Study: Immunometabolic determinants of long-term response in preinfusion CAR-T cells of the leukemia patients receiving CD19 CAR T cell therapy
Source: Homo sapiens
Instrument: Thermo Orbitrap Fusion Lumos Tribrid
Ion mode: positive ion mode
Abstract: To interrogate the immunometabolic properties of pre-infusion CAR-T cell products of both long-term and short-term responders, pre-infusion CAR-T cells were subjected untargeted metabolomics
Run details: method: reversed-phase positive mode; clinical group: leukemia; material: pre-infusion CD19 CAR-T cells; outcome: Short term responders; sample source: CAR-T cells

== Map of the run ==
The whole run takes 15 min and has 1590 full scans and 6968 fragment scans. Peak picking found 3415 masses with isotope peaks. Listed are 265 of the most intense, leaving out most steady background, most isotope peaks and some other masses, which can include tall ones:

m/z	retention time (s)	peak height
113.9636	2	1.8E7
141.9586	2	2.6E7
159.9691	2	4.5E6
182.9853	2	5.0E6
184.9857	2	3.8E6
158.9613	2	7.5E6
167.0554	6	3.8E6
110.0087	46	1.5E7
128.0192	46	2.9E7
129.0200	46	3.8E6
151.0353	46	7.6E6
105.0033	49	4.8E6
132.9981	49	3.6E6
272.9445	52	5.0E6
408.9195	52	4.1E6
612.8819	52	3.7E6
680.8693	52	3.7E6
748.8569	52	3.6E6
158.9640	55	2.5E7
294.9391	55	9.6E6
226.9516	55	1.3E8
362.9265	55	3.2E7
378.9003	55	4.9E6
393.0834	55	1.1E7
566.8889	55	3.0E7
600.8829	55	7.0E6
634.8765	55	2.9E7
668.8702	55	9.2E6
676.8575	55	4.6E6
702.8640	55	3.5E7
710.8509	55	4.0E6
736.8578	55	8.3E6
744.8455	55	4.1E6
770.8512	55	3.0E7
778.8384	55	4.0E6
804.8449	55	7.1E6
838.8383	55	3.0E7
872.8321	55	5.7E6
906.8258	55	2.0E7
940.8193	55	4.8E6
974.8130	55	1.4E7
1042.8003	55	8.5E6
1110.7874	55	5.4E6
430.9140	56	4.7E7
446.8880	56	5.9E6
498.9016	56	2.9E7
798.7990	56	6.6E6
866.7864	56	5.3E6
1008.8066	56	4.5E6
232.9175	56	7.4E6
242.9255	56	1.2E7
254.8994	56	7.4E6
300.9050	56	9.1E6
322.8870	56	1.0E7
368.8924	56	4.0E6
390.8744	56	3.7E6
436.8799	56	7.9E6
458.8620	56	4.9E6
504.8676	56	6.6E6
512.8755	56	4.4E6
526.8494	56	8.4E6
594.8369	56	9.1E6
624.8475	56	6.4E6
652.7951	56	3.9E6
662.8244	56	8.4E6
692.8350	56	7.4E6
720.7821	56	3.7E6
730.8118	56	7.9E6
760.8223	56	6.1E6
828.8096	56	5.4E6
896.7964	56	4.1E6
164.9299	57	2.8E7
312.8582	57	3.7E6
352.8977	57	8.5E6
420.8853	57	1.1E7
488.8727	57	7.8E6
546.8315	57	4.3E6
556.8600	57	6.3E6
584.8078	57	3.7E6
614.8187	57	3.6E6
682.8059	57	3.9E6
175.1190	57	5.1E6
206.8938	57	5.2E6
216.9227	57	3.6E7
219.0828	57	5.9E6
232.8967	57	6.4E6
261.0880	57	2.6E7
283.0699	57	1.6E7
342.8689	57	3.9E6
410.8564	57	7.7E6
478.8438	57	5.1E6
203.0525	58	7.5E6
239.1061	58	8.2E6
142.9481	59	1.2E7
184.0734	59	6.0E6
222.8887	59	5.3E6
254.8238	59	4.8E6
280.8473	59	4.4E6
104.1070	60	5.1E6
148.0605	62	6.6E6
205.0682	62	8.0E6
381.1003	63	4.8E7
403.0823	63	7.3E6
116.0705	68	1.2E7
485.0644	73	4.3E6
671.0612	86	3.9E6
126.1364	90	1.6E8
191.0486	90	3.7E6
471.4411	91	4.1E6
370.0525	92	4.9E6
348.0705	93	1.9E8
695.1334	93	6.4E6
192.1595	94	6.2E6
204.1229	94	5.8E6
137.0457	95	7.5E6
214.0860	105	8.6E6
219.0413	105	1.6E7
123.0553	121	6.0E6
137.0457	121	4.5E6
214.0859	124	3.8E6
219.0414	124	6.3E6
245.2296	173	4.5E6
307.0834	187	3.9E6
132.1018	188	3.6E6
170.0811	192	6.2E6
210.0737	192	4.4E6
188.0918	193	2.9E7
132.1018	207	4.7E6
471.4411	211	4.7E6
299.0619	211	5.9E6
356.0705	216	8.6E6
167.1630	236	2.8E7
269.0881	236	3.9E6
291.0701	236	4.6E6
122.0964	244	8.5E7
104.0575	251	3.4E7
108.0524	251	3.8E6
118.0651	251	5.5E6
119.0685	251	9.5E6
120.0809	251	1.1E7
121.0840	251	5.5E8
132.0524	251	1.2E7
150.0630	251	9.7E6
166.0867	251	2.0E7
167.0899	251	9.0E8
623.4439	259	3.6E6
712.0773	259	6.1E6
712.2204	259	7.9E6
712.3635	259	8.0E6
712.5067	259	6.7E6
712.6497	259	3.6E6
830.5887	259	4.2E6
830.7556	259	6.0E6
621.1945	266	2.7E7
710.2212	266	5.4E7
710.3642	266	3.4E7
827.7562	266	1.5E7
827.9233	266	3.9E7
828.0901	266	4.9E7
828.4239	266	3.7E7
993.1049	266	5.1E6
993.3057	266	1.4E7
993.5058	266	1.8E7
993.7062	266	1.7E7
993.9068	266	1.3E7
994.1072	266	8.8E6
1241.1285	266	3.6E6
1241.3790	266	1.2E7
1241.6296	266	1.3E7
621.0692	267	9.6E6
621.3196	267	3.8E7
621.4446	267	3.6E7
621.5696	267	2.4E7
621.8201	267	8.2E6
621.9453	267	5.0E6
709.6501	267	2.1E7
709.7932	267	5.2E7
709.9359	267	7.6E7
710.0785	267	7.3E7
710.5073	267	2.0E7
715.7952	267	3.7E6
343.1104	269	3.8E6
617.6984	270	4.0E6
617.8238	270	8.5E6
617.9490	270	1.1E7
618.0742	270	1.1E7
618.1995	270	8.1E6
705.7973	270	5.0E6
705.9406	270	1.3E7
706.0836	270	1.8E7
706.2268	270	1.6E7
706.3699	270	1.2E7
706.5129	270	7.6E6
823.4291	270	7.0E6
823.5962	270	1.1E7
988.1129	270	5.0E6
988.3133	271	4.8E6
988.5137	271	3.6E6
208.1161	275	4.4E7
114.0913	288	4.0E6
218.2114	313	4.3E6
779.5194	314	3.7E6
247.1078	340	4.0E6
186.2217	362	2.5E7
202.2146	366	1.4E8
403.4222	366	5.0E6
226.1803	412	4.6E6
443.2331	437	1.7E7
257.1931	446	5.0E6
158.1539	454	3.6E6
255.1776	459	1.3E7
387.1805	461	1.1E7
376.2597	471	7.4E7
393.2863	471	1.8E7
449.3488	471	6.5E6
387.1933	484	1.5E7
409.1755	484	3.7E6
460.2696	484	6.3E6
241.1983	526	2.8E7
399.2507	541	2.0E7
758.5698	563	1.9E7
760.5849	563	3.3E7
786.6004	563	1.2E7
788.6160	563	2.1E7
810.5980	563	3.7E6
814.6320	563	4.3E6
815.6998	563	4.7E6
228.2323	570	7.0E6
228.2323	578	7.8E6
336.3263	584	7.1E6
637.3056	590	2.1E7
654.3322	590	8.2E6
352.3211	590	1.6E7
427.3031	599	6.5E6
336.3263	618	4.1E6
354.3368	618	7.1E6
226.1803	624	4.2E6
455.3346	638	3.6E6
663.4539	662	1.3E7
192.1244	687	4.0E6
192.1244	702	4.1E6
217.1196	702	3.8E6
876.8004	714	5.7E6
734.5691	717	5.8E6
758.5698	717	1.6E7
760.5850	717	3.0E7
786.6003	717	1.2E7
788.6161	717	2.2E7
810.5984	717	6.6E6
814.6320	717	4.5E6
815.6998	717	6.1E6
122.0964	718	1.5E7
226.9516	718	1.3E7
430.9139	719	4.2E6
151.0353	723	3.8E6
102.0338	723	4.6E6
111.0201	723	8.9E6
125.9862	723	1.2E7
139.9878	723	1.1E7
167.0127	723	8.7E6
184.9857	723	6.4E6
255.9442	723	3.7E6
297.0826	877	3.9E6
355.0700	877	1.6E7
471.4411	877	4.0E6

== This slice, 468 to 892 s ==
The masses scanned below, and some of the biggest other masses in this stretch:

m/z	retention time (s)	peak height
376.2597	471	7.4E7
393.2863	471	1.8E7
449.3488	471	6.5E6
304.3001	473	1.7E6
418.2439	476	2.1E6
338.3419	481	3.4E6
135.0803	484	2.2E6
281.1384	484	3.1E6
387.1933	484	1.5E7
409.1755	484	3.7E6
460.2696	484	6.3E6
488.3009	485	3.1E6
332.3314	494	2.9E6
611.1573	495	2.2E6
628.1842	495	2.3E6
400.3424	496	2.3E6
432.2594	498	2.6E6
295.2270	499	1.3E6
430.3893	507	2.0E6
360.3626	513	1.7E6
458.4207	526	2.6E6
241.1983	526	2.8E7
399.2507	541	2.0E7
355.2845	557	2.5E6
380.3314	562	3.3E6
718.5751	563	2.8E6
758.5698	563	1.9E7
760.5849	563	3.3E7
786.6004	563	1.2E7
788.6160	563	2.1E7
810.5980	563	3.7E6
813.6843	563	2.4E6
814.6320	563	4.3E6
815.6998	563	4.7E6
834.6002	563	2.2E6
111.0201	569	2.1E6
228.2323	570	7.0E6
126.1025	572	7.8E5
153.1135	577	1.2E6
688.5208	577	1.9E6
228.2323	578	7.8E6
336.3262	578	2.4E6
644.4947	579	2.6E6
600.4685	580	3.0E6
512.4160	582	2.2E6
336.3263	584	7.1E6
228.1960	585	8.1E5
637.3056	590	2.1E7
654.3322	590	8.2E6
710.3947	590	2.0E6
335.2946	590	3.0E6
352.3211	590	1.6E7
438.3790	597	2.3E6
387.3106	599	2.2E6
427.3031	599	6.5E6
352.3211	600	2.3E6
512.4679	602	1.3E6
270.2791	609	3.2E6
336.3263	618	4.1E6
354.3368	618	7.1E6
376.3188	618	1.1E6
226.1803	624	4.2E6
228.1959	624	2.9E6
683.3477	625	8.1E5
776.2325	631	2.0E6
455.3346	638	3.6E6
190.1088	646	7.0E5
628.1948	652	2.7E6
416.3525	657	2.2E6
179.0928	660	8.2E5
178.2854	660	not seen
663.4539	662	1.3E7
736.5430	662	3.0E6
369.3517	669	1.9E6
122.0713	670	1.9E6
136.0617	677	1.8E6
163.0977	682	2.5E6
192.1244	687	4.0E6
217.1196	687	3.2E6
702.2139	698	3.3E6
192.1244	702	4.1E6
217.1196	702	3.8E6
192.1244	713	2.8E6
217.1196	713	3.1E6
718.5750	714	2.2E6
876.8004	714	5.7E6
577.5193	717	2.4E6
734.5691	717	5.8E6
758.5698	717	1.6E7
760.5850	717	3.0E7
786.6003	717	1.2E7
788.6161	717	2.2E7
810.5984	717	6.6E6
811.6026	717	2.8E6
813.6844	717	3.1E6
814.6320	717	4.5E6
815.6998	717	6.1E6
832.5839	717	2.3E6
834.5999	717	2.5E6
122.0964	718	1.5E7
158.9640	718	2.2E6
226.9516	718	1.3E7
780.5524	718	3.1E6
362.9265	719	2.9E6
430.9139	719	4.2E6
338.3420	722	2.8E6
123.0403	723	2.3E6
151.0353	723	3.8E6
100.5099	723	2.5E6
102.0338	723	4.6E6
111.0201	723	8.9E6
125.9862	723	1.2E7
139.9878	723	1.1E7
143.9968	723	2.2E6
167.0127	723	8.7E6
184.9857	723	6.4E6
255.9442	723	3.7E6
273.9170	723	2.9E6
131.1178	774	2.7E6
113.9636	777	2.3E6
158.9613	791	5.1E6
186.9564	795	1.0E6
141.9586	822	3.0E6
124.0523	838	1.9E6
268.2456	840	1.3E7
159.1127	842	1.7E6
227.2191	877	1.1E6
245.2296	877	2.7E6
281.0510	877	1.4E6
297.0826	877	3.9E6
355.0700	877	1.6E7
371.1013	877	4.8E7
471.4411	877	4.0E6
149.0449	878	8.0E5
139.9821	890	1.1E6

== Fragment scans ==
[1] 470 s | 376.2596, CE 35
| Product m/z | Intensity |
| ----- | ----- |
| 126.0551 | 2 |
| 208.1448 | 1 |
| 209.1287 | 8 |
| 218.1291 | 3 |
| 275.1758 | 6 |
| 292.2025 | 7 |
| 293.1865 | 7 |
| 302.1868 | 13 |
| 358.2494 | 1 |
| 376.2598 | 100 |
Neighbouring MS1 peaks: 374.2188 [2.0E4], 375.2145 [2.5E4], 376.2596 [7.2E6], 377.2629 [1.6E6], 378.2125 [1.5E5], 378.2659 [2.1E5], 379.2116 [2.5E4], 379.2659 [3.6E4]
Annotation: The ion is C21H34N3O3+. Class: Benzene and substituted derivatives.
Peak formulas, by exact mass: m/z 376.2598 C21H34N3O3+ (precursor); m/z 358.2494 C21H32N3O2+ loss of H2O; m/z 302.1868 C17H24N3O2+ loss of C4H10O; m/z 293.1865 C16H25N2O3+ loss of C5H9N; m/z 292.2025 C16H26N3O2+ loss of C5H8O; m/z 275.1758 C16H23N2O2+; m/z 218.1291 C12H16N3O+; m/z 209.1287 C11H17N2O2+; m/z 208.1448 C11H18N3O+; m/z 126.0551 C6H8NO2+

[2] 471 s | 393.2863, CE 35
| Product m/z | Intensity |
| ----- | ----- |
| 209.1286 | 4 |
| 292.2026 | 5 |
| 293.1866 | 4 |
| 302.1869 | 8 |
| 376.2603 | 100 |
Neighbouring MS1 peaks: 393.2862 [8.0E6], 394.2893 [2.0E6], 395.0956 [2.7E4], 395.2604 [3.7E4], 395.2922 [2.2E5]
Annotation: Tentatively CC(C)(C)C(=O)Nc1cc(NC(=O)C(C)(C)C)cc(NC(=O)C(C)(C)C)c1 (C21H33N3O3, [M+NH4]+). Class: Benzene and substituted derivatives.
Peak formulas, by exact mass: m/z 376.2603 C21H34N3O3+ loss of NH3; m/z 293.1866 C16H25N2O3+; m/z 292.2026 C16H26N3O2+
Candidates for C21H33N3O3 [M+NH4]+, with the chance of each: CC(C)(C)C(=O)Nc1cc(NC(=O)C(C)(C)C)cc(NC(=O)C(C)(C)C)c1: 0.66; N-[3,5-bis(2-methylbutanoylamino)phenyl]-2-methylbutanamide, CCC(C)C(=O)Nc1cc(NC(=O)C(C)CC)cc(NC(=O)C(C)CC)c1: 0.05; not listed: 0.29

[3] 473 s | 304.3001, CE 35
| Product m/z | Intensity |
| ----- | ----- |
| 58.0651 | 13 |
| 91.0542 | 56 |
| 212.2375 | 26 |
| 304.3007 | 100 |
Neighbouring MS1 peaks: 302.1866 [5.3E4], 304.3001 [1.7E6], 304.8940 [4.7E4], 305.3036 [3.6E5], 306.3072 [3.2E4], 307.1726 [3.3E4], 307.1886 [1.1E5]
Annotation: Benzododecinium, CCCCCCCCCCCC[N+](C)(C)Cc1ccccc1 or a close isomer (C21H38N, [M]+). Class: Benzene and substituted derivatives.
Peak formulas, by exact mass: m/z 304.3007 C21H38N+ (precursor); m/z 212.2375 C14H30N+ loss of C7H8; m/z 91.0542 C7H7+; m/z 58.0651 C3H8N+
Candidates for C21H38N [M]+, with the chance of each: Benzododecinium, CCCCCCCCCCCC[N+](C)(C)Cc1ccccc1: 0.48; not listed: 0.52

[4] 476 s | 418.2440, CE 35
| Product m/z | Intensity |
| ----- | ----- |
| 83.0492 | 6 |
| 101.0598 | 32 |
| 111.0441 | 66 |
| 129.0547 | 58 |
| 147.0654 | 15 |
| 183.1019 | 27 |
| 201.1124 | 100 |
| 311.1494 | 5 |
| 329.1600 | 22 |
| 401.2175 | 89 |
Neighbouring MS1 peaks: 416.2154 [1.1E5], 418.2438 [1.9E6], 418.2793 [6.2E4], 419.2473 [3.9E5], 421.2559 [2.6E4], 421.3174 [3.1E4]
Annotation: The ion is C20H36NO8+.
Peak formulas, by exact mass: m/z 401.2175 C20H33O8+ loss of NH3; m/z 329.1600 C16H25O7+ loss of C4H11NO; m/z 201.1124 C10H17O4+; m/z 183.1019 C10H15O3+; m/z 147.0654 C6H11O4+; m/z 129.0547 C6H9O3+; m/z 111.0441 C6H7O2+; m/z 101.0598 C5H9O2+; m/z 83.0492 C5H7O+

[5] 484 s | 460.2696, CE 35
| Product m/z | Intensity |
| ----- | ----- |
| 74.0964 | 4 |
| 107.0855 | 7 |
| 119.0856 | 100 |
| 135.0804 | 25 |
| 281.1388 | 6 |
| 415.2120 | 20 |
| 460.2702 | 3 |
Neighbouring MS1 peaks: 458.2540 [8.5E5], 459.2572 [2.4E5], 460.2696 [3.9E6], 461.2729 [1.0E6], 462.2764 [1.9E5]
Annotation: The ion is best explained as C26H38NO6+.
Peak formulas, by exact mass: m/z 460.2702 C26H38NO6+ (precursor); m/z 415.2120 C24H31O6+ loss of C2H7N; m/z 281.1388 C15H21O5+; m/z 135.0804 C9H11O+; m/z 119.0856 C9H11+; m/z 107.0855 C8H11+; m/z 74.0964 C4H12N+

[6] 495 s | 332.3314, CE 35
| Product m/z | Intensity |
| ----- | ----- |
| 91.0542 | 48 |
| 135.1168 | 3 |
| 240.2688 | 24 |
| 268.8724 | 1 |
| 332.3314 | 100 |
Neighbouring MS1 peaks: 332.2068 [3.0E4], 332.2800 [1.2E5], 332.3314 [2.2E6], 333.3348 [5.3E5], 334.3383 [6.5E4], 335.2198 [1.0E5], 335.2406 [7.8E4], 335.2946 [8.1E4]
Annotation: The ion is C23H42N+. Class: Benzene and substituted derivatives.
Peak formulas, by exact mass: m/z 332.3314 C23H42N+ (precursor); m/z 240.2688 C16H34N+ loss of C7H8; m/z 135.1168 C10H15+; m/z 91.0542 C7H7+

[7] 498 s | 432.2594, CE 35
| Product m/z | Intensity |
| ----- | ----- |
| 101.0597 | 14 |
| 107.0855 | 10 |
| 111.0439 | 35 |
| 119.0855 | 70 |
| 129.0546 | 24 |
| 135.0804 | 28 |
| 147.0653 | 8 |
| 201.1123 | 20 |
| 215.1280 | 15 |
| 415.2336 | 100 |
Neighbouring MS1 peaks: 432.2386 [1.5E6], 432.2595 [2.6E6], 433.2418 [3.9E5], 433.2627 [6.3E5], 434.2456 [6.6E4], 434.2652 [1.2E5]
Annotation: Ion C21H38NO8+, likely [M+NH4]+ of C21H34O8; structure open.
Peak formulas, by exact mass: m/z 415.2336 C21H35O8+ loss of NH3; m/z 215.1280 C11H19O4+; m/z 201.1123 C10H17O4+; m/z 147.0653 C6H11O4+; m/z 135.0804 C9H11O+; m/z 129.0546 C6H9O3+; m/z 119.0855 C9H11+; m/z 111.0439 C6H7O2+; m/z 107.0855 C8H11+; m/z 101.0597 C5H9O2+

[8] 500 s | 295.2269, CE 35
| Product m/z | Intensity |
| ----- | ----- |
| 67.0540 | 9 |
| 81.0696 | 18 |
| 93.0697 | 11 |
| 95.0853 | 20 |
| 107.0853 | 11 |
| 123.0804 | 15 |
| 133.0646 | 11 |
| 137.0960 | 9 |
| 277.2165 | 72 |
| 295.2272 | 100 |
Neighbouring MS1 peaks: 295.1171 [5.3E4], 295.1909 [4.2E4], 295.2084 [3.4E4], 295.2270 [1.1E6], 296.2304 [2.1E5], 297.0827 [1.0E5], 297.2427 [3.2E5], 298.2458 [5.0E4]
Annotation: The ion is C18H31O3+.
Peak formulas, by exact mass: m/z 295.2272 C18H31O3+ (precursor); m/z 277.2165 C18H29O2+ loss of H2O; m/z 137.0960 C9H13O+; m/z 133.0646 C9H9O+; m/z 123.0804 C8H11O+; m/z 107.0853 C8H11+; m/z 95.0853 C7H11+; m/z 93.0697 C7H9+; m/z 81.0696 C6H9+; m/z 67.0540 C5H7+

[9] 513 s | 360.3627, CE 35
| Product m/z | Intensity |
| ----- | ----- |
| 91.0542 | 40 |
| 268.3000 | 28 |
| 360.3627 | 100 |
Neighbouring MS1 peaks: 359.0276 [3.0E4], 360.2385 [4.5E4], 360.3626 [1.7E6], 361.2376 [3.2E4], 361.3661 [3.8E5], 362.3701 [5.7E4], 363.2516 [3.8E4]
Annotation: Cetalkonium, CCCCCCCCCCCCCCCC[N+](C)(C)Cc1ccccc1 or a close isomer (C25H46N, [M]+). Class: Benzene and substituted derivatives.
Peak formulas, by exact mass: m/z 360.3627 C25H46N+ (precursor); m/z 268.3000 C18H38N+ loss of C7H8; m/z 91.0542 C7H7+

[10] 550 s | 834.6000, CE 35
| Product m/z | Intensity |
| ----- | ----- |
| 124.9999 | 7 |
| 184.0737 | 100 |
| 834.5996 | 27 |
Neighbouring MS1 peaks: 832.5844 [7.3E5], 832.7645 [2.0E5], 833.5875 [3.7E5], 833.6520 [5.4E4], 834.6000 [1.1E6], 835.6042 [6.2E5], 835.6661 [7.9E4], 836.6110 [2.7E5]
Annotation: Lipid PC 40:6 (C48H84NO8P, [M+H]+); chains and positions are not fixed.
Peak formulas, by exact mass: m/z 834.5996 C48H85NO8P+ (precursor); m/z 184.0737 C5H15NO4P+; m/z 124.9999 C2H6O4P+

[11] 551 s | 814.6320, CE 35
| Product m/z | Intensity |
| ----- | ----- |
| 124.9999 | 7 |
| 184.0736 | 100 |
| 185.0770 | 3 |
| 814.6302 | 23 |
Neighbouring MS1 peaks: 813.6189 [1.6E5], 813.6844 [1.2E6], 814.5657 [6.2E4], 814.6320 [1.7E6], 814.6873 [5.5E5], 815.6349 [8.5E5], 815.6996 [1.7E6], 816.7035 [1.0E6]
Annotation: Ion C46H89NO8P+, likely [M+H]+ of C46H88NO8P; structure open. Class: Glycerophospholipids.
Peak formulas, by exact mass: m/z 814.6302 C46H89NO8P+ (precursor); m/z 184.0736 C5H15NO4P+; m/z 124.9999 C2H6O4P+

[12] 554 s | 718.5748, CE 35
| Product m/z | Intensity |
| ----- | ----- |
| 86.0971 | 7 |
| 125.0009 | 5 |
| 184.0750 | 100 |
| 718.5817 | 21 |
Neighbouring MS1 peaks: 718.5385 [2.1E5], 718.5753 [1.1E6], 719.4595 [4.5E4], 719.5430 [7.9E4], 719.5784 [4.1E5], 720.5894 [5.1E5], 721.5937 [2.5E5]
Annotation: Ion C40H81NO7P+, likely [M+H]+ of C40H80NO7P; structure open. Class: Glycerophospholipids.
Peak formulas, by exact mass: m/z 718.5817 C40H81NO7P+ (precursor); m/z 184.0750 C12H10NO+; m/z 86.0971 C5H12N+

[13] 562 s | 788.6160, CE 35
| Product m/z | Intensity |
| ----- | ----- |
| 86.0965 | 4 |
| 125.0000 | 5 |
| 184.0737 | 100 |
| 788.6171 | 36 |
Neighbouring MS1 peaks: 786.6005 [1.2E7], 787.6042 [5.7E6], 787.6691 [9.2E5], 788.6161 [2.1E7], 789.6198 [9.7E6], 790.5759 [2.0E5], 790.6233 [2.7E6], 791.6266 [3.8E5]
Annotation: Lipid PC 36:1 (C44H86NO8P, [M+H]+); chains and positions are not fixed.
Peak formulas, by exact mass: m/z 788.6171 C44H87NO8P+ (precursor); m/z 184.0737 C5H15NO4P+; m/z 125.0000 C2H6O4P+

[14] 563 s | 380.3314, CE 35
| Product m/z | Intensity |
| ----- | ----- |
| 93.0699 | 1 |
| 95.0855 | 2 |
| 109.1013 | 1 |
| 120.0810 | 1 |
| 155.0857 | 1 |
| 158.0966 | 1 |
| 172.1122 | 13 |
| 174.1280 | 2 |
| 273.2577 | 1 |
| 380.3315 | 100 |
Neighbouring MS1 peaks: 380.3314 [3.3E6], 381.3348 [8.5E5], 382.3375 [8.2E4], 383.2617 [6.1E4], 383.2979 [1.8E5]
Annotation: Ion formula probably C27H42N+.
Peak formulas, by exact mass: m/z 380.3315 C27H42N+ (precursor); m/z 273.2577 C20H33+; m/z 174.1280 C12H16N+; m/z 172.1122 C12H14N+; m/z 158.0966 C11H12N+; m/z 155.0857 C12H11+; m/z 120.0810 C8H10N+; m/z 109.1013 C8H13+; m/z 95.0855 C7H11+; m/z 93.0699 C7H9+

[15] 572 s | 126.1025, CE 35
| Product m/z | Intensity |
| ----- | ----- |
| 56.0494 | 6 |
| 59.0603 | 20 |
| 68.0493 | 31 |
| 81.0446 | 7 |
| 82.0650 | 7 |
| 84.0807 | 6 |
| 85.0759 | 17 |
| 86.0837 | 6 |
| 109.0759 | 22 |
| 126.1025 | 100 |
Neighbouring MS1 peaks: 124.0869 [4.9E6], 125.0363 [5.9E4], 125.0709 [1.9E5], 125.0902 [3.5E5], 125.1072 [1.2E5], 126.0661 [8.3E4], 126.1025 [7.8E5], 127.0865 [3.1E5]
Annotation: The ion is C6H12N3+.
Peak formulas, by exact mass: m/z 126.1025 C6H12N3+ (precursor); m/z 109.0759 C6H9N2+ loss of NH3; m/z 85.0759 C4H9N2+ loss of C2H3N; m/z 84.0807 C5H10N+ loss of CH2N2; m/z 82.0650 C5H8N+ loss of CH4N2; m/z 81.0446 C4H5N2+ loss of C2H7N; m/z 68.0493 C4H6N+ loss of C2H6N2; m/z 59.0603 C2H7N2+ loss of C4H5N; m/z 56.0494 C3H6N+ loss of C3H6N2

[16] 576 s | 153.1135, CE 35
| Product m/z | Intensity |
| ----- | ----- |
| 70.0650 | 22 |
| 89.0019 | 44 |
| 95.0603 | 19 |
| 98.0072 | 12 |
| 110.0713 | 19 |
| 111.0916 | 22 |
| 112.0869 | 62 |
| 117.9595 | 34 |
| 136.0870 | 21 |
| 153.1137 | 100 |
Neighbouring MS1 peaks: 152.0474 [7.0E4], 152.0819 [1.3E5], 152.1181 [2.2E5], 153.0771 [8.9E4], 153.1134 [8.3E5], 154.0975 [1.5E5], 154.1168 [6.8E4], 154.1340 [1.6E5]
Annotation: The ion is C7H13N4+.
Peak formulas, by exact mass: m/z 153.1137 C7H13N4+ (precursor); m/z 136.0870 C7H10N3+ loss of NH3; m/z 112.0869 C5H10N3+ loss of C2H3N; m/z 111.0916 C6H11N2+ loss of CH2N2; m/z 110.0713 C5H8N3+ loss of C2H5N; m/z 95.0603 C5H7N2+ loss of C2H6N2; m/z 70.0650 C4H8N+ loss of C3H5N3

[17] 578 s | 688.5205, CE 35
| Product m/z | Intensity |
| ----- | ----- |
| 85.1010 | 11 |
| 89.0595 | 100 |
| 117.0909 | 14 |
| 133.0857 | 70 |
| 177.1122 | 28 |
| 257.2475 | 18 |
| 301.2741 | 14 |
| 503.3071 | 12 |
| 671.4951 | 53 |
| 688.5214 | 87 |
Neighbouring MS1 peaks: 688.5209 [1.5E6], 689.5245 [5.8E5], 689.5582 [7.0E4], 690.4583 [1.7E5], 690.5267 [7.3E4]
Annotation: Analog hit: Polidocanol | CCCCCCCCCCCCOCCOCCOCCOCCOCCOCCOCCOCCOCCO | [M+NH4]+ | delta +88.0524 | +C4H8O2. Likely C34H70O12, observed as [M+NH4]+. The link is tentative.
Peak formulas, by exact mass: m/z 688.5214 C34H74NO12+ (precursor); m/z 671.4951 C34H71O12+ loss of NH3; m/z 503.3071 C22H47O12+; m/z 301.2741 C18H37O3+; m/z 257.2475 C16H33O2+; m/z 177.1122 C8H17O4+; m/z 133.0857 C6H13O3+; m/z 117.0909 C6H13O2+; m/z 89.0595 C4H9O2+; m/z 85.1010 C6H13+

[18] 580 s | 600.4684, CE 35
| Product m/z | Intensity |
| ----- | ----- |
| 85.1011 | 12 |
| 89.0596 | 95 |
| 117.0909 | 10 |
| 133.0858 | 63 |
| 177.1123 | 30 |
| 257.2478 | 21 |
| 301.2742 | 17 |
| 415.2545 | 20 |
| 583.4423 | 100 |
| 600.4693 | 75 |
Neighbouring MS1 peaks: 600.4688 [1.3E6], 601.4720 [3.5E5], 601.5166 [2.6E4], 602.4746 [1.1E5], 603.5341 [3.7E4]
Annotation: [M+NH4]+ of C30H62O10; probably Polidocanol, CCCCCCCCCCCCOCCOCCOCCOCCOCCOCCOCCOCCOCCO or a near isomer. Class: Organooxygen compounds.
Peak formulas, by exact mass: m/z 600.4693 C30H66NO10+ (precursor); m/z 583.4423 C30H63O10+ loss of NH3; m/z 415.2545 C18H39O10+; m/z 301.2742 C18H37O3+; m/z 257.2478 C16H33O2+; m/z 177.1123 C8H17O4+; m/z 133.0858 C6H13O3+; m/z 117.0909 C6H13O2+; m/z 89.0596 C4H9O2+; m/z 85.1011 C6H13+

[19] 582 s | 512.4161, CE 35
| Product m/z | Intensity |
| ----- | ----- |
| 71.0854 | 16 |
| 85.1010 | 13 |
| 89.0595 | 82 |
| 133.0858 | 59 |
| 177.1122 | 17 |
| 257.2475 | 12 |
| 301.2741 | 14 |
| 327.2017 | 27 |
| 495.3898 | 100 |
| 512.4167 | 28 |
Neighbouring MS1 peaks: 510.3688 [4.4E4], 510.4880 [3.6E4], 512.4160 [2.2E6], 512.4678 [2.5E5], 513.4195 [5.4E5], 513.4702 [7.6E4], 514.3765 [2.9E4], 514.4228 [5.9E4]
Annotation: Tentatively Dodecylheptaglycol, CCCCCCCCCCCCOCCOCCOCCOCCOCCOCCOCCO or a related isomer (C26H54O8, [M+NH4]+). Class: Organooxygen compounds.
Peak formulas, by exact mass: m/z 512.4167 C26H58NO8+ (precursor); m/z 495.3898 C26H55O8+ loss of NH3; m/z 327.2017 C14H31O8+; m/z 257.2475 C16H33O2+; m/z 177.1122 C8H17O4+; m/z 133.0858 C6H13O3+; m/z 89.0595 C4H9O2+; m/z 85.1010 C6H13+; m/z 71.0854 C5H11+

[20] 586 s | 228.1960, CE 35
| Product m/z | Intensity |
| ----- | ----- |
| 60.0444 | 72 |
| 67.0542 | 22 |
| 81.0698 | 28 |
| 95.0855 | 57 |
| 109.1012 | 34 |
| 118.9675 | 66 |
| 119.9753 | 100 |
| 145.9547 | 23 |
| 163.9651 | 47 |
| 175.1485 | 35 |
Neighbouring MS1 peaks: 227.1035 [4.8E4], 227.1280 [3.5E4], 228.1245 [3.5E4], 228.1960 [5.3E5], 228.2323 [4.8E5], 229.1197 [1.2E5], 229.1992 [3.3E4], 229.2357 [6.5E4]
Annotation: Ion formula probably C13H26NO2+. The spectrum may be mixed.
Peak formulas, by exact mass: m/z 175.1485 C13H19+ loss of 2 H2O + NH3; m/z 109.1012 C8H13+; m/z 95.0855 C7H11+; m/z 81.0698 C6H9+; m/z 67.0542 C5H7+; m/z 60.0444 C2H6NO+

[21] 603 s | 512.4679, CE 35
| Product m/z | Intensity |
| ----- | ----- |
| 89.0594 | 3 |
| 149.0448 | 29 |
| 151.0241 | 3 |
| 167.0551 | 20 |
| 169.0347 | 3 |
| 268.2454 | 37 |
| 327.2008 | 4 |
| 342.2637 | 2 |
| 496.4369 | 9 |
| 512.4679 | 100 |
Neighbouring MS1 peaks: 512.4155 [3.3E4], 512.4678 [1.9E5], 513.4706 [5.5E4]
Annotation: Reads as siloxane background ion.

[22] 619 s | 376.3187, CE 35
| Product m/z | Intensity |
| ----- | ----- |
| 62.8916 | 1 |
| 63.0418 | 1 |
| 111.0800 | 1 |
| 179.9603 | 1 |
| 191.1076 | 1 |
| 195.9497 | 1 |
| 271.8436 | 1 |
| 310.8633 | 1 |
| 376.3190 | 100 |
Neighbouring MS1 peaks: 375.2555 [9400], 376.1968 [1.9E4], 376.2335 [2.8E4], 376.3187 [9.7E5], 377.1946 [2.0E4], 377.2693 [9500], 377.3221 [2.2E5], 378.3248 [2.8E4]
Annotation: The ion is C22H43NNaO2+. Another ion of the same compound would help confirm this.

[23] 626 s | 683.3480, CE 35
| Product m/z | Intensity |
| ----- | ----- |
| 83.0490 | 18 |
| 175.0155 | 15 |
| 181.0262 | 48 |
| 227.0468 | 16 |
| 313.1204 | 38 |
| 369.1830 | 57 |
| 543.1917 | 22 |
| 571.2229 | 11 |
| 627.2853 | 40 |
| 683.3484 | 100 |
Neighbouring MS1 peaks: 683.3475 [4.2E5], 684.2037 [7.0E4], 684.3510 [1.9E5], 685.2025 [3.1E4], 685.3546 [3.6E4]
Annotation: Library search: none. Formula: undetermined. Neutral losses: C4H8 to 627.2853. By mass alone: 83.0490 C5H7O+.

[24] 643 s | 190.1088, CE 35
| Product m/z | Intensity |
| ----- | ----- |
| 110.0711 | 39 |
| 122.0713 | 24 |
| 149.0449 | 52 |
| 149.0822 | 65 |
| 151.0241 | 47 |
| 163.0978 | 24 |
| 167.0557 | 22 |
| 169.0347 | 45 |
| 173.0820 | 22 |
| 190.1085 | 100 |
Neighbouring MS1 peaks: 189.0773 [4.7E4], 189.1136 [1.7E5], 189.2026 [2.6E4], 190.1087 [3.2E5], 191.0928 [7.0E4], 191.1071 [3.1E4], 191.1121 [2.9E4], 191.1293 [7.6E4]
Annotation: Reads as siloxane background ion.

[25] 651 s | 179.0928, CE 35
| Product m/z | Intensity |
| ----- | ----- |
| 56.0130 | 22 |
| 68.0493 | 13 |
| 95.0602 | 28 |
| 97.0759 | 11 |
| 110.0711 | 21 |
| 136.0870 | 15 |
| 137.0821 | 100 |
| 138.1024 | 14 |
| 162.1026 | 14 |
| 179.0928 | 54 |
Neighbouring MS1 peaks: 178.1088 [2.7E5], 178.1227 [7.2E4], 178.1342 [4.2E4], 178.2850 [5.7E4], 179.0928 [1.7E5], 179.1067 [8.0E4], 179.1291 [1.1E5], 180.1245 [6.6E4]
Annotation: Ion C8H11N4O+, likely [M+H]+ of C8H10N4O; structure open. The spectrum may be mixed.
Peak formulas, by exact mass: m/z 179.0928 C8H11N4O+ (precursor); m/z 137.0821 C6H9N4+ loss of C2H2O; m/z 136.0870 C7H10N3+ loss of HNCO; m/z 110.0711 C5H8N3+ loss of C3H3NO; m/z 97.0759 C5H9N2+ loss of C3H2N2O; m/z 95.0602 C5H7N2+ loss of C3H4N2O; m/z 68.0493 C4H6N+; m/z 56.0130 C2H2NO+
Candidates for C8H10N4O [M+H]+, with the chance of each: 5-methyl-3-[(3-methylpyrazol-1-yl)methyl]-1,2,4-oxadiazole, Cc1ccn(Cc2noc(C)n2)n1: 0.07; 5-methyl-3-[(5-methylpyrazol-1-yl)methyl]-1,2,4-oxadiazole, Cc1nc(Cn2nccc2C)no1: 0.04; not listed: 0.89

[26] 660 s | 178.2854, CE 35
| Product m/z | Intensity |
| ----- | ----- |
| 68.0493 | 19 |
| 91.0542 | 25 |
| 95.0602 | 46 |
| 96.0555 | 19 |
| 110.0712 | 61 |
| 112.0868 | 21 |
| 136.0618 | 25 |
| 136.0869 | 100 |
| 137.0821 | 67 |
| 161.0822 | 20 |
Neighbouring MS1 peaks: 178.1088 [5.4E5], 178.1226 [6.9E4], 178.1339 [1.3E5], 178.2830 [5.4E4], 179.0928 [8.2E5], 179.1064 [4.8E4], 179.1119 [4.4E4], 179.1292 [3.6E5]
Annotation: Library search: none. Formula: undetermined. The spectrum may be mixed.

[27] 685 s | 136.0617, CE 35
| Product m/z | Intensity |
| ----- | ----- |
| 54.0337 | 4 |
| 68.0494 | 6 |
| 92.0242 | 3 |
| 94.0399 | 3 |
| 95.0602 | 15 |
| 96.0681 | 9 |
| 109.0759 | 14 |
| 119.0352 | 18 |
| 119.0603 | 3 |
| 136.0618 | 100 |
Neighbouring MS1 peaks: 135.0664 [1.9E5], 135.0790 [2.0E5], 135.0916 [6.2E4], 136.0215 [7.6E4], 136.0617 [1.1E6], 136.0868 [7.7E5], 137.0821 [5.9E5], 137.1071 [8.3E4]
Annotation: The ion is C5H6N5+.

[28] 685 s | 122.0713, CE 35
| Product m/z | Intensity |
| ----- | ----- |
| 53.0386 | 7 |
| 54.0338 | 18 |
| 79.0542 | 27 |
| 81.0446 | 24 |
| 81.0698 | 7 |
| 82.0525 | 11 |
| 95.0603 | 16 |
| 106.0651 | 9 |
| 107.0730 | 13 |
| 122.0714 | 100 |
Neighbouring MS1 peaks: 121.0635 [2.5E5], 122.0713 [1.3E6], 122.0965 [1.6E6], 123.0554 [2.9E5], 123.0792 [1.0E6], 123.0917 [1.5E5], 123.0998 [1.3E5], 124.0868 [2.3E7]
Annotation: The ion is C6H8N3+. Class: Azoles. The spectrum may be mixed.
Peak formulas, by exact mass: m/z 122.0714 C6H8N3+ (precursor); m/z 95.0603 C5H7N2+ loss of HCN; m/z 81.0446 C4H5N2+ loss of C2H3N; m/z 54.0338 C3H4N+ loss of C3H4N2; m/z 53.0386 C4H5+ loss of C2H3N3

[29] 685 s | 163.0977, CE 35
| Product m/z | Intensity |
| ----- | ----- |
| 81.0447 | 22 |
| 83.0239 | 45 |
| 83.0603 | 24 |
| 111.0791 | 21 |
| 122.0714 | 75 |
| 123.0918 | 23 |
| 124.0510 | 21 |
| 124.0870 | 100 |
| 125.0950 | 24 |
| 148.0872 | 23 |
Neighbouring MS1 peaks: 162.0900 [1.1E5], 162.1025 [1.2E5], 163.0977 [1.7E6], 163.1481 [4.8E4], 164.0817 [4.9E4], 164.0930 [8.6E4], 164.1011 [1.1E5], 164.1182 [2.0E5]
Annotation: The ion is C8H11N4+. This scan alone may not settle the call.
Peak formulas, by exact mass: m/z 124.0870 C6H10N3+ loss of C2HN; m/z 123.0918 C7H11N2+ loss of CN2; m/z 122.0714 C6H8N3+ loss of C2H3N; m/z 83.0603 C4H7N2+ loss of C4H4N2; m/z 81.0447 C4H5N2+ loss of C4H6N2

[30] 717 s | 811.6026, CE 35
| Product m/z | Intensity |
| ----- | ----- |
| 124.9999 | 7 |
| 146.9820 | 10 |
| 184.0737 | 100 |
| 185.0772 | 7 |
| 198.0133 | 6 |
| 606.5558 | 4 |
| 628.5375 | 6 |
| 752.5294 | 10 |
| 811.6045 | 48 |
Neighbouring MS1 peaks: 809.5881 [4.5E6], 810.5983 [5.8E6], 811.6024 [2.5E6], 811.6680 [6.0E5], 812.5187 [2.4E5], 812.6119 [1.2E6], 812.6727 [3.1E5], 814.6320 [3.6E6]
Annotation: Likely the lipid PC 38:4 (C46H84NO8P, [M+H]+). The selected precursor is its M+1 isotope peak.

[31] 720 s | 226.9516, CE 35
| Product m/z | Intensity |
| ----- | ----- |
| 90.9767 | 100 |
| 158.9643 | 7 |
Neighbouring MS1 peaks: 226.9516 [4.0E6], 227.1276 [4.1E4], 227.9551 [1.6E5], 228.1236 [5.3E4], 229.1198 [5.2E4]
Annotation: Reads as salt cluster ion.

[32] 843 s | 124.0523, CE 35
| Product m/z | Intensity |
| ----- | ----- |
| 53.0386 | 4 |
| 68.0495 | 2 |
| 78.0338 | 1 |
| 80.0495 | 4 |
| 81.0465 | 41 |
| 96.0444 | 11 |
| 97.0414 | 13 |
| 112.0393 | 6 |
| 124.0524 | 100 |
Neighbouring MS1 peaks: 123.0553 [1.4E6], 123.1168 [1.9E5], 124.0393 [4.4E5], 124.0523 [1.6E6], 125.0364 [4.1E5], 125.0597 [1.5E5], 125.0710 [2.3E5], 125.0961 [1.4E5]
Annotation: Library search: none. Formula: undetermined. Neutral losses: HCN to 97.0414, HNCO to 81.0465. By mass alone: 96.0444 C5H6NO+, 80.0495 C5H6N+, 53.0386 C4H5+.

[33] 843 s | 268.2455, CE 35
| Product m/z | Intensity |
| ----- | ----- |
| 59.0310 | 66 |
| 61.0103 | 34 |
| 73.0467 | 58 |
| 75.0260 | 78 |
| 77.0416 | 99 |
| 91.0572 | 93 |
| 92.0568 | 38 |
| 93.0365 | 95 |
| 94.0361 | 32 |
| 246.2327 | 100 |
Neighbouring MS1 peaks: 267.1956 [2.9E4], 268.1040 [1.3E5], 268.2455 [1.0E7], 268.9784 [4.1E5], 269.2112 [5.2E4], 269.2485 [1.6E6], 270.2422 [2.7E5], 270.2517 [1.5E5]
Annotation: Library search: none. Formula: undetermined.

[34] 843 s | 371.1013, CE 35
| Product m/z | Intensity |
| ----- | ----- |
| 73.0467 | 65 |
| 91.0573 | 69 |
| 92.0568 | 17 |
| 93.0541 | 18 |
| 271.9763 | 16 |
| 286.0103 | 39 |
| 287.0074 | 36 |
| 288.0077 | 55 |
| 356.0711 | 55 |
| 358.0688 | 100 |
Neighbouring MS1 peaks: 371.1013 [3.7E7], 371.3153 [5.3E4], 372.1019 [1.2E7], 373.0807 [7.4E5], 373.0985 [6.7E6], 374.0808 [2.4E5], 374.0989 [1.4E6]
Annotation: Reads as metal adduct ion.

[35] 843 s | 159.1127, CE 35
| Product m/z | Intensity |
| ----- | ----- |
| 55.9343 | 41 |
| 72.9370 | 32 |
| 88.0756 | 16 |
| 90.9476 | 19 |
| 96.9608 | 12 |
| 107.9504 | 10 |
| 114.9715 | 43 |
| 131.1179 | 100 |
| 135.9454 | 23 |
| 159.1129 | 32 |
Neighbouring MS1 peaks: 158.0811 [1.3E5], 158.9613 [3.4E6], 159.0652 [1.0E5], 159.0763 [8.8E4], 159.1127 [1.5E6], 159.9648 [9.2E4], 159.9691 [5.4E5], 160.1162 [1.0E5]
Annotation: Tentatively 4-(2-hydroxyethyl)piperazine-1-carbaldehyde, O=CN1CCN(CCO)CC1 or a related isomer (C7H14N2O2, [M+H]+). Much of the strong signal is not assigned to this ion. The spectrum may be mixed.

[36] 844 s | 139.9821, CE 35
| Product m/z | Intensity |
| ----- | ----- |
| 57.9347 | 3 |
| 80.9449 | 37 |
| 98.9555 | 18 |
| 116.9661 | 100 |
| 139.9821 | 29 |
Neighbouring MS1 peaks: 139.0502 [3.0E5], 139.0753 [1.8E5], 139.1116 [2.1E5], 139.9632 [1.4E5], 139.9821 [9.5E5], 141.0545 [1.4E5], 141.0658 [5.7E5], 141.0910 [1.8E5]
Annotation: Reads as inorganic or metal-containing ion.

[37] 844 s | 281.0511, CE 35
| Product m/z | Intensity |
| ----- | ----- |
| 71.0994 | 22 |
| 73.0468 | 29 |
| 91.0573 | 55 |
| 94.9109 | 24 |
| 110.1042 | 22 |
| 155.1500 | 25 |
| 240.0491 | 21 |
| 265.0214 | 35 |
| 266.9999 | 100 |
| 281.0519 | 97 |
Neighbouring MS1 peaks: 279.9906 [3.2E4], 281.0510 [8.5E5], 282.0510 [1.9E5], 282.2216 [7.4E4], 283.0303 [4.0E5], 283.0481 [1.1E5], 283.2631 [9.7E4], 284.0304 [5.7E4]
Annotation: Reads as siloxane background ion.

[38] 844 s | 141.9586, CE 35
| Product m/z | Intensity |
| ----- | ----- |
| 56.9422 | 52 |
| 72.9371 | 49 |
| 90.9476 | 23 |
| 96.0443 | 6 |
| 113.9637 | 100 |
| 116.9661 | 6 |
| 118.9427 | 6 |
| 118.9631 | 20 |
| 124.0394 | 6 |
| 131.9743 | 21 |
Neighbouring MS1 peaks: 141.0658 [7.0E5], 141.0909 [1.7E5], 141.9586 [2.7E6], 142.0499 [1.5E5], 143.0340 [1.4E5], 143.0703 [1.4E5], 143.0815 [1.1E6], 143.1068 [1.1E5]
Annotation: Likely iron adduct ion: FeC3H4NO2+.

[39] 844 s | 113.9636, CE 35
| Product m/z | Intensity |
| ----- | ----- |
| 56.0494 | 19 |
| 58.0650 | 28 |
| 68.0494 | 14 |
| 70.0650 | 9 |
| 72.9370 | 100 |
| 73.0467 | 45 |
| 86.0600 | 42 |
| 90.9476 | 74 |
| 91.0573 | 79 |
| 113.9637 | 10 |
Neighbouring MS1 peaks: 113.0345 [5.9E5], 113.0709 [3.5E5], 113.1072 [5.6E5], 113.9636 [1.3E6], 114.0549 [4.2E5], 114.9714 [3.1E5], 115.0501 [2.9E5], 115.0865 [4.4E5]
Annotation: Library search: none. Formula: undetermined.

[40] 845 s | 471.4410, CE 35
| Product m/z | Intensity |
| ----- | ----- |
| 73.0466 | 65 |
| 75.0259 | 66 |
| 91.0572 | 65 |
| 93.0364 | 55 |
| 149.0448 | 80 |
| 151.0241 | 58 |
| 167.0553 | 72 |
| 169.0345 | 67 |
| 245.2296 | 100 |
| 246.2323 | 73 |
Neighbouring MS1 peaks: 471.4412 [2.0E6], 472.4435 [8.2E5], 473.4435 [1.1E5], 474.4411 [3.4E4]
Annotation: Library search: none. Formula: undetermined.

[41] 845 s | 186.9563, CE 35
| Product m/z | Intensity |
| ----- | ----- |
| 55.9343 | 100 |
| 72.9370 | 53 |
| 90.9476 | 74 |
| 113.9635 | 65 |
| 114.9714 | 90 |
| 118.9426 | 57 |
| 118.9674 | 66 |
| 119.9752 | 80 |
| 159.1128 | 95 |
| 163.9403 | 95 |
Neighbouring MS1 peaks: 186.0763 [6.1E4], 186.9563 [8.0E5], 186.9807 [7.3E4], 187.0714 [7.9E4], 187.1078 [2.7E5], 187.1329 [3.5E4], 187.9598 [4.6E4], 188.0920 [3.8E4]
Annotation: Reads as inorganic or metal-containing ion.

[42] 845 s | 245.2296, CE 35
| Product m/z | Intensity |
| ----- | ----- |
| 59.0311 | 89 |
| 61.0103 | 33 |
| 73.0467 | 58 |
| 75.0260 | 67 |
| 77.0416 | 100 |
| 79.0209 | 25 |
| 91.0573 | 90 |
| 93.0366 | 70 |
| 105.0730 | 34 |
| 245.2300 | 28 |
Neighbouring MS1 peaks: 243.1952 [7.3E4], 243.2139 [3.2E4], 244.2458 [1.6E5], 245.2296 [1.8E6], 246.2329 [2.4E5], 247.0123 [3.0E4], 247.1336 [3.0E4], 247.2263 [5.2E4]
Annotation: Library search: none. Formula: undetermined.

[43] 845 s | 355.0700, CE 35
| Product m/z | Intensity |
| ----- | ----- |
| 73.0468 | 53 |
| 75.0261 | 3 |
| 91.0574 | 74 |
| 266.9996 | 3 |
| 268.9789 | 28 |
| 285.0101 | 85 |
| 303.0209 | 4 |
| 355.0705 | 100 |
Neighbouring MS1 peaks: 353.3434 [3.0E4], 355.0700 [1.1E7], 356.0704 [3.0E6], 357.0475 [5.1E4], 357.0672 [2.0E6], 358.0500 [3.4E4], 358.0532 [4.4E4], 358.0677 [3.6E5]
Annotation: Reads as siloxane background ion.

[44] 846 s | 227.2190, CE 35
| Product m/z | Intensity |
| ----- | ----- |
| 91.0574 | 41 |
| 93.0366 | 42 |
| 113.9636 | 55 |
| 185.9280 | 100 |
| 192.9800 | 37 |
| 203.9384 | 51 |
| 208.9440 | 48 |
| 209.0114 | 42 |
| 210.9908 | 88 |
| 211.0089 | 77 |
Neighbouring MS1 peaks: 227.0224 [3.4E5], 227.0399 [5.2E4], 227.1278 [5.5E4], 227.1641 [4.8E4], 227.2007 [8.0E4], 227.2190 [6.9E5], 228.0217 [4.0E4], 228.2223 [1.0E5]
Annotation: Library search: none. Formula: undetermined.

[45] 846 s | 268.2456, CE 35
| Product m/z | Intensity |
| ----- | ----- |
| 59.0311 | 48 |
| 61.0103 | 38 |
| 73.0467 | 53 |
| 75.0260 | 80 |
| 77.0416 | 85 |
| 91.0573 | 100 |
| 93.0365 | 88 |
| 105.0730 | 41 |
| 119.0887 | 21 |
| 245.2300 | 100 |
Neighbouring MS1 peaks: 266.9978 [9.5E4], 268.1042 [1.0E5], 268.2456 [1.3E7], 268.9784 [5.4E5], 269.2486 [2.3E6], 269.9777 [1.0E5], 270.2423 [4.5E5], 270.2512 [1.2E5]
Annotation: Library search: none. Formula: undetermined.

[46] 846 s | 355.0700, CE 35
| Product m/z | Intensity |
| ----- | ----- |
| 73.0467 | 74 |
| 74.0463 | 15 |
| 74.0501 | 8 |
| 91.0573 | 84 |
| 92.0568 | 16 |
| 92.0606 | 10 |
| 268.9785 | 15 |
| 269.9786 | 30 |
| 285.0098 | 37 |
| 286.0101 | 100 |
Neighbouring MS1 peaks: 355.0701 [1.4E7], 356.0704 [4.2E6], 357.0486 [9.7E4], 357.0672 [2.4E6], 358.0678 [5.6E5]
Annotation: Reads as siloxane background ion. This scan alone may not settle the call.

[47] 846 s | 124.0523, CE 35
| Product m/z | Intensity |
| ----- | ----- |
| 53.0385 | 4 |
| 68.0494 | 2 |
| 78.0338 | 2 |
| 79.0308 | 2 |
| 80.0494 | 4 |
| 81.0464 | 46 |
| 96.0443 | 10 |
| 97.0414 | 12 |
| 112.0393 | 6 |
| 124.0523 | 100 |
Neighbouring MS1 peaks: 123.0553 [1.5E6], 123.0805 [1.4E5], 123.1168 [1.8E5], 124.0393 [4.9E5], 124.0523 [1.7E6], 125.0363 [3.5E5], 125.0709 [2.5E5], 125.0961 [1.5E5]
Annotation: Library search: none. Formula: undetermined. Neutral losses: HCN to 97.0414, HNCO to 81.0464. By mass alone: 96.0443 C5H6NO+, 80.0494 C5H6N+, 53.0385 C4H5+.

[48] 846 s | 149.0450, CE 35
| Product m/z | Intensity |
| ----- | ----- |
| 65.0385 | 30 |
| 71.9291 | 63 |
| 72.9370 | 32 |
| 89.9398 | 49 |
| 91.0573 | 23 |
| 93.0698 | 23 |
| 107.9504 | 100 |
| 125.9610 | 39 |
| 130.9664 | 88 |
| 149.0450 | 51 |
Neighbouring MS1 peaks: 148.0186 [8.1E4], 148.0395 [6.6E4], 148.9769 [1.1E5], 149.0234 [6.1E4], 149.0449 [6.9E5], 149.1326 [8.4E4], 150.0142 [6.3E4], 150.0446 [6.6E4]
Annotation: Ion formula probably C5H9O5+. The call may need more than this one scan. Much of the strong signal is not assigned to this ion.

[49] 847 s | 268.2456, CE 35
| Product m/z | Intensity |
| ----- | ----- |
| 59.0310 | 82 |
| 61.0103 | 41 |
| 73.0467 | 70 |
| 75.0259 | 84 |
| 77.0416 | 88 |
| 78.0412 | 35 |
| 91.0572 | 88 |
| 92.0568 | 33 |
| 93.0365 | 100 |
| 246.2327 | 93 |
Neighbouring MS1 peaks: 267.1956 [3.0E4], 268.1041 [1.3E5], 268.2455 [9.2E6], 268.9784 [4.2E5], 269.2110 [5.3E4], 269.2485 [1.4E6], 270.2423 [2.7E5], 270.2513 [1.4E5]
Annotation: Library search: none. Formula: undetermined.

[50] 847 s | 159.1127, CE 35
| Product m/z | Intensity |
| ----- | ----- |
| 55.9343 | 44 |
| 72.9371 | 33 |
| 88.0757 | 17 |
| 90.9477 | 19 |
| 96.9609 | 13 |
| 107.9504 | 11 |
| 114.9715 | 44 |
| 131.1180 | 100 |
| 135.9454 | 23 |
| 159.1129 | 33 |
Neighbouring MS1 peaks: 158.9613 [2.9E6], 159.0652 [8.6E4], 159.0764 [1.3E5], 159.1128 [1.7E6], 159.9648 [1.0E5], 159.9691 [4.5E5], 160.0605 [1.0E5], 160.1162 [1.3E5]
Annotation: Tentatively 4-(2-hydroxyethyl)piperazine-1-carbaldehyde, O=CN1CCN(CCO)CC1 or a related isomer (C7H14N2O2, [M+H]+). Much of the strong signal is not assigned to this ion. The spectrum may be mixed.

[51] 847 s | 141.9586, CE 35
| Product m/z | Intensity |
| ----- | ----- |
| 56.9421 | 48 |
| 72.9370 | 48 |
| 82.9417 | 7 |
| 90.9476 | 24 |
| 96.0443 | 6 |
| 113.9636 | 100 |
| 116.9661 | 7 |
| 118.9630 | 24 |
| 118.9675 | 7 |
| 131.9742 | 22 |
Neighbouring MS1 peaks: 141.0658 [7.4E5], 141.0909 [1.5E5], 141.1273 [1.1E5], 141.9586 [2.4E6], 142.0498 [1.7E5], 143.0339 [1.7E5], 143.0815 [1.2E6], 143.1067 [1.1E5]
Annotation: Likely iron adduct ion: FeC3H4NO2+.

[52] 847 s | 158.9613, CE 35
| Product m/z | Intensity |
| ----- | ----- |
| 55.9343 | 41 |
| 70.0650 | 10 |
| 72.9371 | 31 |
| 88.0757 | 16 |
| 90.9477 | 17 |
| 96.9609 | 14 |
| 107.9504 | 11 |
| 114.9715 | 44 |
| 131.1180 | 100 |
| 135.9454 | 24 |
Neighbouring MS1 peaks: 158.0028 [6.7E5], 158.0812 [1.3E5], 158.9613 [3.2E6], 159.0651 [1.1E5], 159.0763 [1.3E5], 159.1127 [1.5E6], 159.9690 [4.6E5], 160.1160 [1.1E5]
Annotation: Reads as salt cluster ion.

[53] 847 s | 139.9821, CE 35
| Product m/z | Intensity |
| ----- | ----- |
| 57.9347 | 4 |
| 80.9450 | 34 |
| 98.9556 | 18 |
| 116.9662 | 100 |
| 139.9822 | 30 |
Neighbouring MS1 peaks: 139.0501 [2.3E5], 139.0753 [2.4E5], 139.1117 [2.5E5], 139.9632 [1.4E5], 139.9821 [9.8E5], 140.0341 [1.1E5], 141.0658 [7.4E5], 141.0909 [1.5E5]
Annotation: Reads as inorganic or metal-containing ion.

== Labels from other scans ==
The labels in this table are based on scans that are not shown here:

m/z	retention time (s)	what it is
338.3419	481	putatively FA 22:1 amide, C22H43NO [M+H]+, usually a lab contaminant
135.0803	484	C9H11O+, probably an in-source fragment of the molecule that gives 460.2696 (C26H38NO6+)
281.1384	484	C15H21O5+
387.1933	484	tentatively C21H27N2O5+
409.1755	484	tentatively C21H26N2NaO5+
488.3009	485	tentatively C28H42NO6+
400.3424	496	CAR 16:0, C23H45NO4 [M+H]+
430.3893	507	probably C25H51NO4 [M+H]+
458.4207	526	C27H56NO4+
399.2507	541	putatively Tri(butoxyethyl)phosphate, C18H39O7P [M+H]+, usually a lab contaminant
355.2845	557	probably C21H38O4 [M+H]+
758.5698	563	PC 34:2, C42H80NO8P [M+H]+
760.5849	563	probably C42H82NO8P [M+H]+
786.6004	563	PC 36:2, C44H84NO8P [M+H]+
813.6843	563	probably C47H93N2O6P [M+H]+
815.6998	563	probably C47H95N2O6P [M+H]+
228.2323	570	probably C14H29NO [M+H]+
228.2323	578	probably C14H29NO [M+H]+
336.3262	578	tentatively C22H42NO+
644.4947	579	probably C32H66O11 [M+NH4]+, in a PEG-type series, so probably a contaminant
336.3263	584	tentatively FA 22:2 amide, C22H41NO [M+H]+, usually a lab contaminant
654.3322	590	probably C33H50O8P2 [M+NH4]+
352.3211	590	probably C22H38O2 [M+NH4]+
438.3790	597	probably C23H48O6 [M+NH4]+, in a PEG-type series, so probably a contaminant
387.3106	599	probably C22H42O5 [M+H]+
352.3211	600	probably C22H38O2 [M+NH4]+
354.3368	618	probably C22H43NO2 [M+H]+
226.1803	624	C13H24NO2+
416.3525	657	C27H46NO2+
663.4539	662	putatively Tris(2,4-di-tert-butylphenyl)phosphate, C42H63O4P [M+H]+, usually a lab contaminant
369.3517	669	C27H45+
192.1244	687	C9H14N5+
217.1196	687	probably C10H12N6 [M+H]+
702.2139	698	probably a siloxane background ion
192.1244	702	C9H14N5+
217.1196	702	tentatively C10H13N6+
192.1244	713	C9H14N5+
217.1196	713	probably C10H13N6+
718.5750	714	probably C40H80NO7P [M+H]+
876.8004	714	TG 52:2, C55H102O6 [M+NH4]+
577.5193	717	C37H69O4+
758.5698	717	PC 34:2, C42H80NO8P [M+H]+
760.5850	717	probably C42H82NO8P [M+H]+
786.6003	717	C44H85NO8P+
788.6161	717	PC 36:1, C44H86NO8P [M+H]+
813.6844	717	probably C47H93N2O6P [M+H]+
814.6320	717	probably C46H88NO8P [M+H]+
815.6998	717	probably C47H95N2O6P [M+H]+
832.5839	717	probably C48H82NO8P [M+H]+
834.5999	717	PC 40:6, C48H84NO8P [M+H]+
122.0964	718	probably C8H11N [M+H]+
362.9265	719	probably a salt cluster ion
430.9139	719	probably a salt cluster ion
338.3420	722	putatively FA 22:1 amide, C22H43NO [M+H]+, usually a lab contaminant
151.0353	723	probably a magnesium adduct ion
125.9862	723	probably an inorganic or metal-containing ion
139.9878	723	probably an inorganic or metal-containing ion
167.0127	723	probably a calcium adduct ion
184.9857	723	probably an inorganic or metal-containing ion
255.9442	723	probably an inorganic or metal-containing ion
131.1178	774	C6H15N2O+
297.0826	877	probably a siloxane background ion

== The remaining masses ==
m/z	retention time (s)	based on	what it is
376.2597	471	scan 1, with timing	probably [M+H]+ of the molecule that gives 393.2863 (C21H33N3O3), usually a lab contaminant
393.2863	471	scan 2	tentatively CC(C)(C)C(=O)Nc1cc(NC(=O)C(C)(C)C)cc(NC(=O)C(C)(C)C)c1, C21H33N3O3 [M+NH4]+, usually a lab contaminant
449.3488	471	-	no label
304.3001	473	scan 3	Benzododecinium or an isomer, C21H38N [M]+, usually a lab contaminant
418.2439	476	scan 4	C20H36NO8+
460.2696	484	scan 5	C26H38NO6+
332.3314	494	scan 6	C23H42N+
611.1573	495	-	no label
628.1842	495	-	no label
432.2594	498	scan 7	probably C21H34O8 [M+NH4]+
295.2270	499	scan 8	C18H31O3+
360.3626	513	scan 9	Cetalkonium or an isomer, C25H46N [M]+, usually a lab contaminant
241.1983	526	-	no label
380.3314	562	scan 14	tentatively C27H42N+
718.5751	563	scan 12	probably C40H80NO7P [M+H]+
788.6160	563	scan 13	PC 36:1, C44H86NO8P [M+H]+
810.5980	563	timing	probably [M+Na]+ of the molecule that gives 788.6160 (PC 36:1)
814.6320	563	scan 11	probably C46H88NO8P [M+H]+
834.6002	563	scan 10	PC 40:6, C48H84NO8P [M+H]+
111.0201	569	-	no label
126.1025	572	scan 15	C6H12N3+
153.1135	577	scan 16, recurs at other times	C7H13N4+ (perhaps background, or a peak's tail)
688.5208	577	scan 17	probably C34H70O12 [M+NH4]+, in a PEG-type series, so probably a contaminant
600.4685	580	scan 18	likely Polidocanol or an isomer, C30H62O10 [M+NH4]+, usually a lab contaminant
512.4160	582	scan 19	tentatively Dodecylheptaglycol or an isomer, C26H54O8 [M+NH4]+, usually a lab contaminant
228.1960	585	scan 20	tentatively C13H26NO2+ (the spectrum may be mixed)
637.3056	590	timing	probably [M+H]+ of the molecule that gives 654.3322 (C33H50O8P2)
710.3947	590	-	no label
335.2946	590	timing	probably [M+H]+ of the molecule that gives 352.3211 (C22H38O2)
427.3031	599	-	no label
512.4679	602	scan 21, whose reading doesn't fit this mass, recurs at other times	no label (perhaps background, or a peak's tail)
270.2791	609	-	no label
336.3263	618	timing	probably [M+H-H2O]+ of the molecule that gives 354.3368 (C22H43NO2)
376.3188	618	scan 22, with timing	probably [M+Na]+ of the molecule that gives 354.3368 (C22H43NO2)
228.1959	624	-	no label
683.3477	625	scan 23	no label
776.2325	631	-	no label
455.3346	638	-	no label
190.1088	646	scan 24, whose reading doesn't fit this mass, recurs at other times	no label (perhaps background, or a peak's tail)
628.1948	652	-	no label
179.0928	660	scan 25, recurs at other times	probably C8H10N4O [M+H]+ (the spectrum may be mixed) (perhaps background, or a peak's tail)
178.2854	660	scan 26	no label
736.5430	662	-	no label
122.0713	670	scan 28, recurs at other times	C6H8N3+ (the spectrum may be mixed) (perhaps background, or a peak's tail)
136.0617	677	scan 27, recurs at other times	probably C5H6N5+ (perhaps background, or a peak's tail)
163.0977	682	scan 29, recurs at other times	probably C8H11N4+ (perhaps background, or a peak's tail)
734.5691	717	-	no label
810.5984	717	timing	probably [M+Na]+ of the molecule that gives 788.6161 (PC 36:1)
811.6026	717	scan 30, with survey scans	probably an isotope peak of 810.5984
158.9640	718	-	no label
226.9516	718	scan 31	probably a salt cluster ion
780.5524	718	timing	probably [M+Na]+ of the molecule that gives 758.5698 (PC 34:2)
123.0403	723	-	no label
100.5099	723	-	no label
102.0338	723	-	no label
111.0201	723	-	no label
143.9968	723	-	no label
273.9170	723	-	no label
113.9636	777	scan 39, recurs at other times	no label (perhaps background, or a peak's tail)
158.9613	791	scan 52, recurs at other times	probably a salt cluster ion (perhaps background, or a peak's tail)
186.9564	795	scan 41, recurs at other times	probably an inorganic or metal-containing ion (perhaps background, or a peak's tail)
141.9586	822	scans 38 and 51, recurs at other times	probably an iron adduct ion (perhaps background, or a peak's tail)
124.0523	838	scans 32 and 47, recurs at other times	no label (perhaps background, or a peak's tail)
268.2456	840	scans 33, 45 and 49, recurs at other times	no label (perhaps background, or a peak's tail)
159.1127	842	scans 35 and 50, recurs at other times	tentatively 4-(2-hydroxyethyl)piperazine-1-carbaldehyde or an isomer, C7H14N2O2 [M+H]+ (the spectrum may be mixed), usually a lab contaminant (perhaps background, or a peak's tail)
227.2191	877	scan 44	no label
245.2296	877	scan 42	no label
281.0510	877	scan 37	probably a siloxane background ion
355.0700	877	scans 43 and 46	probably a siloxane background ion
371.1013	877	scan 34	probably a metal adduct ion
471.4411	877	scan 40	no label
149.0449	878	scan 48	tentatively C5H9O5+ (the spectrum may be mixed)
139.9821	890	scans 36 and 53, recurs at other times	probably an inorganic or metal-containing ion (perhaps background, or a peak's tail)

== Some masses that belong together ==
- At 471 s, 2 masses probably come from one molecule, tentatively CC(C)(C)C(=O)Nc1cc(NC(=O)C(C)(C)C)cc(NC(=O)C(C)(C)C)c1 (C21H33N3O3), usually a lab contaminant: 393.2863 [M+NH4]+ and 376.2597 [M+H]+.
- At 563 s, 2 masses probably come from one molecule, PC 36:1 (C44H86NO8P): 788.6160 [M+H]+ and 810.5980 [M+Na]+.
- At 590 s, 2 masses probably come from one molecule, C33H50O8P2: 654.3322 [M+NH4]+ and 637.3056 [M+H]+.
- At 590 s, 2 masses probably come from one molecule, C22H38O2: 352.3211 [M+NH4]+ and 335.2946 [M+H]+.
- At 618 s, 3 masses probably come from one molecule, C22H43NO2: 354.3368 [M+H]+, 376.3188 [M+Na]+ and 336.3263 [M+H-H2O]+.
- At 717 s, 2 masses probably come from one molecule, PC 36:1 (C44H86NO8P): 788.6161 [M+H]+ and 810.5984 [M+Na]+.
- At 717 s, 2 masses probably come from one molecule, PC 34:2 (C42H80NO8P): 758.5698 [M+H]+ and 780.5524 [M+Na]+.